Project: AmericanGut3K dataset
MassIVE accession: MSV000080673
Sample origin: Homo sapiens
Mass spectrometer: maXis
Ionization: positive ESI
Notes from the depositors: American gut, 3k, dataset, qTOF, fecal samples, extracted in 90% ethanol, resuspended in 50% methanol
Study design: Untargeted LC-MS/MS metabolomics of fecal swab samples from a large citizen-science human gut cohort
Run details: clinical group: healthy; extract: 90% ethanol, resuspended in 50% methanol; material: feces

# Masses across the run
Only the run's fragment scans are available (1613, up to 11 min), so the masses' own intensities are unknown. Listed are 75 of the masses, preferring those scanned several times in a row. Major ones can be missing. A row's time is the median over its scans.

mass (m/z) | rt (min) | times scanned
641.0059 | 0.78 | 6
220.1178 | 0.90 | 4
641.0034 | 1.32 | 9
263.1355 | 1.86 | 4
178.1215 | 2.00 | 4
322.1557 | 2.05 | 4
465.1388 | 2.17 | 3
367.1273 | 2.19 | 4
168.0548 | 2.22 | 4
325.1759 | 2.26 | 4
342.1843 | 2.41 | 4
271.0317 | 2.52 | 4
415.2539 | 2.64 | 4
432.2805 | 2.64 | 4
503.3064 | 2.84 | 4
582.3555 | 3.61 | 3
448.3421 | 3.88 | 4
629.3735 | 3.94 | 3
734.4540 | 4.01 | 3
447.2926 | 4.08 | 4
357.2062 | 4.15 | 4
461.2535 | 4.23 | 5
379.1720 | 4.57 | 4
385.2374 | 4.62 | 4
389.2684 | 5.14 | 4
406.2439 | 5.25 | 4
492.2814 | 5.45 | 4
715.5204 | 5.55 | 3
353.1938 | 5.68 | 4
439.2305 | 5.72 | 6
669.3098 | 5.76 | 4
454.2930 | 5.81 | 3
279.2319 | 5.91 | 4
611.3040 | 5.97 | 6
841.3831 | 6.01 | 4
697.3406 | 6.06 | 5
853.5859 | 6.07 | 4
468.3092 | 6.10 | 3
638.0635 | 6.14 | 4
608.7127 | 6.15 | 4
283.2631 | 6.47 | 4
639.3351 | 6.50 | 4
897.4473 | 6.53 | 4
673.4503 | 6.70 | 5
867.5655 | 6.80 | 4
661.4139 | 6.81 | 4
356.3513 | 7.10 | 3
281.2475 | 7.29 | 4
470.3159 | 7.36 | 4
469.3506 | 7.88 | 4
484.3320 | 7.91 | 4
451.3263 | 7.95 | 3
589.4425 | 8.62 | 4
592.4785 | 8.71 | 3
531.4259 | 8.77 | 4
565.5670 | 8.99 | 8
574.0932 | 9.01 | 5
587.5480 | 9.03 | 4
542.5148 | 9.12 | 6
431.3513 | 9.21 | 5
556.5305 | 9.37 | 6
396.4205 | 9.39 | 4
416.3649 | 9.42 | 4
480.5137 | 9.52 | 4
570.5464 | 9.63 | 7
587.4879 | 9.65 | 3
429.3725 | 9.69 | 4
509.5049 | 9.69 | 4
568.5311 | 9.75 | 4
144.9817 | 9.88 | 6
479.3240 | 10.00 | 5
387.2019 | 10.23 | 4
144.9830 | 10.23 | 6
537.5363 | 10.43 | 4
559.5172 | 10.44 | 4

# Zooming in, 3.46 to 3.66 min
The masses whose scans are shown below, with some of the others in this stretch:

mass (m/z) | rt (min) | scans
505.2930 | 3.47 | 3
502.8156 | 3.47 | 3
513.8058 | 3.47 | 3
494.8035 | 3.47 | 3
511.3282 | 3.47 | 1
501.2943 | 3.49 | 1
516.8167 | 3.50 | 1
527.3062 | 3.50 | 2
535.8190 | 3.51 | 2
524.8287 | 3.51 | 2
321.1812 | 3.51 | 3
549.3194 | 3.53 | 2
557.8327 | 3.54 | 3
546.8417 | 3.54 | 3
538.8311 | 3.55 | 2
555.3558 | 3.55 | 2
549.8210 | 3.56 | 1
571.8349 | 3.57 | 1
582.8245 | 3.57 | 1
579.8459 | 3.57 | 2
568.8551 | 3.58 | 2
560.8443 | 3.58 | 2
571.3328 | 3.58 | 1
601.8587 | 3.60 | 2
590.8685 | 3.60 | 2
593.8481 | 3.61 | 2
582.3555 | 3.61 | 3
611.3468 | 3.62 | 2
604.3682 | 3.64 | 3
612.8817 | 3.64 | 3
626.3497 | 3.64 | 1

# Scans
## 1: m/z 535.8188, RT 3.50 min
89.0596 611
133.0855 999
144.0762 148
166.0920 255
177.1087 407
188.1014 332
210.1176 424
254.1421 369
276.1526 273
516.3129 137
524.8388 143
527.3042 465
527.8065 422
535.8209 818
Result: Small ions: 144.0762 C5H10N3O2+, 89.0596 C4H9O2+. Possible markers: 89.0596 (polyethylene glycol unit).

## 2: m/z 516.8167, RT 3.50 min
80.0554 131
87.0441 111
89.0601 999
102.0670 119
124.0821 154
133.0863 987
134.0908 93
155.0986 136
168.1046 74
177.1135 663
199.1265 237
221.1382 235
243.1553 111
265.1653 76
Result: Small ions: 133.0863 C6H13O3+, 89.0601 C4H9O2+, 87.0441 C4H7O2+. Possible markers: 133.0863 (polyethylene glycol unit), 89.0601 (polyethylene glycol unit).

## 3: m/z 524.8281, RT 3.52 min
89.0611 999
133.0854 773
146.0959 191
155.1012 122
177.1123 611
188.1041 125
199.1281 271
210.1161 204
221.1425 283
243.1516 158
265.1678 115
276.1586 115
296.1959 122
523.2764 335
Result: Small ions: 146.0959 C10H12N+.

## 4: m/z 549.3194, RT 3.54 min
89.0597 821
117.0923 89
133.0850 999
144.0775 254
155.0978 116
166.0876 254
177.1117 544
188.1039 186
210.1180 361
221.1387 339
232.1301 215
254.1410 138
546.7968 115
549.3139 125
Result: Small ions: 89.0597 C4H9O2+. Possible markers: 89.0597 (polyethylene glycol unit).

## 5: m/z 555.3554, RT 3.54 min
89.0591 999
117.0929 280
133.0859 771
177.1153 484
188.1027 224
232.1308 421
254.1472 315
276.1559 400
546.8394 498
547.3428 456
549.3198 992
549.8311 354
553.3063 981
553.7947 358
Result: Tentative composition C30H51O9+. A better scan would help confirm this. Some main peaks are unassigned, so the spectrum may be mixed.

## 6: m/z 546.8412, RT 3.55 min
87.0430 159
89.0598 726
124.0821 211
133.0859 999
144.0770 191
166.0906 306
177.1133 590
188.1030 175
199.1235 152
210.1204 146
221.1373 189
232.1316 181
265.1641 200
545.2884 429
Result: Small ions: 89.0598 C4H9O2+. Possible markers: 89.0598 (polyethylene glycol unit).

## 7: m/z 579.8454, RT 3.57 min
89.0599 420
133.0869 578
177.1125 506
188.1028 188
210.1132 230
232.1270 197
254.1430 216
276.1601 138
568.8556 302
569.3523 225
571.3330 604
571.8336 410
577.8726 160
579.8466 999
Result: Small ions: 133.0869 C6H13O3+, 89.0599 C4H9O2+. Possible markers: 133.0869 (polyethylene glycol unit), 89.0599 (polyethylene glycol unit).

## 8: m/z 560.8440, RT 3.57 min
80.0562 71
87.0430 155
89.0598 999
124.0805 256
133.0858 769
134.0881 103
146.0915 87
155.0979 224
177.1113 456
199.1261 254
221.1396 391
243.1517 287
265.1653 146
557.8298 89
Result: Small ions: 146.0915 C5H12N3O2+, 89.0598 C4H9O2+. Possible markers: 89.0598 (polyethylene glycol unit).

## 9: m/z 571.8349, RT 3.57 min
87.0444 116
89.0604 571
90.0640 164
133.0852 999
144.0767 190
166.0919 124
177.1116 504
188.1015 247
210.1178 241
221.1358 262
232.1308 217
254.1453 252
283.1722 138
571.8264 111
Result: Small ions: 89.0604 C4H9O2+, 87.0444 C4H7O2+. Possible markers: 89.0604 (polyethylene glycol unit).

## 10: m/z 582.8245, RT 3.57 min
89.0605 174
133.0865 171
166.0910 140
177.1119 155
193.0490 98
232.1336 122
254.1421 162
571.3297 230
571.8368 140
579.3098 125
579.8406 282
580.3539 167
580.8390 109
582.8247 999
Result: Small ions: 133.0865 C6H13O3+, 89.0605 C4H9O2+. Possible markers: 133.0865 (polyethylene glycol unit), 89.0605 (polyethylene glycol unit).

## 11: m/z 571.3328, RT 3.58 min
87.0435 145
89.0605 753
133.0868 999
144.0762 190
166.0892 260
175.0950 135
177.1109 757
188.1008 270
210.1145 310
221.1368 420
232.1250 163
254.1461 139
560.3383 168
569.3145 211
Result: Small ions: 144.0762 C5H10N3O2+, 133.0868 C6H13O3+, 89.0605 C4H9O2+, 87.0435 C4H7O2+. Possible markers: 133.0868 (polyethylene glycol unit), 89.0605 (polyethylene glycol unit).

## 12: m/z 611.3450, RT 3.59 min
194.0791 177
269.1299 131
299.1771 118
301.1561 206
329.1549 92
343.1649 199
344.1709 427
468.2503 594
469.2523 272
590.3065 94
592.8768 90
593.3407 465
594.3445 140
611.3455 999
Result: C33H47N4O7+; most likely C33H46N4O7 as [M+H]+. No structure assigned. A better scan would help confirm this. Confidence 0.84.
Fragment ions: 611.3455 = C33H47N4O7+ (precursor); 468.2503 = C26H34N3O5+; 344.1709 = C16H26NO7+; 343.1649 = C19H23N2O4+; 329.1549 = C23H21O2+; 301.1561 = C17H21N2O3+; 299.1771 = C18H23N2O2+; 269.1299 = C16H17N2O2+

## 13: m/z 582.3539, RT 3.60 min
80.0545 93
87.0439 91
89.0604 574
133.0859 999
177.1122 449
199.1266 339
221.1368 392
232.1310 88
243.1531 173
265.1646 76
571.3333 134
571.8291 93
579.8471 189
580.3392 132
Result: Small ions: 89.0604 C4H9O2+, 87.0439 C4H7O2+. Possible markers: 89.0604 (polyethylene glycol unit).

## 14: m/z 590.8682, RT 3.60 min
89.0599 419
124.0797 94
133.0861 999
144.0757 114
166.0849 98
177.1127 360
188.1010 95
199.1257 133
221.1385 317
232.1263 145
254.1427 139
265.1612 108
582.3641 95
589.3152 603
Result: Small ions: 89.0599 C4H9O2+. Possible markers: 89.0599 (polyethylene glycol unit).

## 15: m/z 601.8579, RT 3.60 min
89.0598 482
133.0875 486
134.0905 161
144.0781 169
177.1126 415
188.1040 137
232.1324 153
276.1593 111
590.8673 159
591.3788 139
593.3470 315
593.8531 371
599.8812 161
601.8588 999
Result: Small ions: 89.0598 C4H9O2+. Possible markers: 89.0598 (polyethylene glycol unit).

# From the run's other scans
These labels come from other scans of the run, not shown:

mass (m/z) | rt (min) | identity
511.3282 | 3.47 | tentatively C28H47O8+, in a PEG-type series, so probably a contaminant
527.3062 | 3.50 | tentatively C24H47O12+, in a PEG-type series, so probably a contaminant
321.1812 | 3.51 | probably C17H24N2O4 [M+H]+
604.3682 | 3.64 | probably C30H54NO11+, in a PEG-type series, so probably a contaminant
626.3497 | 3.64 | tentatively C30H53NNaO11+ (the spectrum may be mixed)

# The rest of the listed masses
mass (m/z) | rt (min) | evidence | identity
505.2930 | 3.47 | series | likely a PEG-type polymer or detergent, in a series 44.026 Da apart in neutral mass
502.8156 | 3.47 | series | likely a PEG-type polymer or detergent, in a series 44.026 Da apart in neutral mass
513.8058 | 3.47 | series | likely a PEG-type polymer or detergent, in a series 44.026 Da apart in neutral mass
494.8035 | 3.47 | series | likely a PEG-type polymer or detergent, in a series 44.026 Da apart in neutral mass
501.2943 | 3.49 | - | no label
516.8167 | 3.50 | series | likely a PEG-type polymer or detergent, in a series 44.026 Da apart in neutral mass
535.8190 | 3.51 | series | likely a PEG-type polymer or detergent, in a series 44.026 Da apart in neutral mass
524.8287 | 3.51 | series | likely a PEG-type polymer or detergent, in a series 44.026 Da apart in neutral mass
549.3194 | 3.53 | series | likely a PEG-type polymer or detergent, in a series 44.026 Da apart in neutral mass
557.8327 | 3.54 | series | likely a PEG-type polymer or detergent, in a series 44.026 Da apart in neutral mass
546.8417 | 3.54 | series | likely a PEG-type polymer or detergent, in a series 44.026 Da apart in neutral mass
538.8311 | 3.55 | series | likely a PEG-type polymer or detergent, in a series 44.026 Da apart in neutral mass
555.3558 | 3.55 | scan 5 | tentatively C30H51O9+ (the spectrum may be mixed), in a PEG-type series, so probably a contaminant
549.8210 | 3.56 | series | likely a PEG-type polymer or detergent, in a series 44.026 Da apart in neutral mass
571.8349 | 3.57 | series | likely a PEG-type polymer or detergent, in a series 44.026 Da apart in neutral mass
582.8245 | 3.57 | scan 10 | no label
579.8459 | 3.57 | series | likely a PEG-type polymer or detergent, in a series 44.026 Da apart in neutral mass
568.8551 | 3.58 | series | likely a PEG-type polymer or detergent, in a series 44.026 Da apart in neutral mass
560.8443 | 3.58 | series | likely a PEG-type polymer or detergent, in a series 44.026 Da apart in neutral mass
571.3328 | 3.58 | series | likely a PEG-type polymer or detergent, in a series 44.026 Da apart in neutral mass
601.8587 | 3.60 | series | likely a PEG-type polymer or detergent, in a series 44.026 Da apart in neutral mass
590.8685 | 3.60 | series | likely a PEG-type polymer or detergent, in a series 44.026 Da apart in neutral mass
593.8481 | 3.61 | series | likely a PEG-type polymer or detergent, in a series 44.026 Da apart in neutral mass
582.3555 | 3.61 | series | likely a PEG-type polymer or detergent, in a series 44.026 Da apart in neutral mass
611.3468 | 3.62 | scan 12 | probably C33H46N4O7 [M+H]+
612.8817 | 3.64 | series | likely a PEG-type polymer or detergent, in a series 44.026 Da apart in neutral mass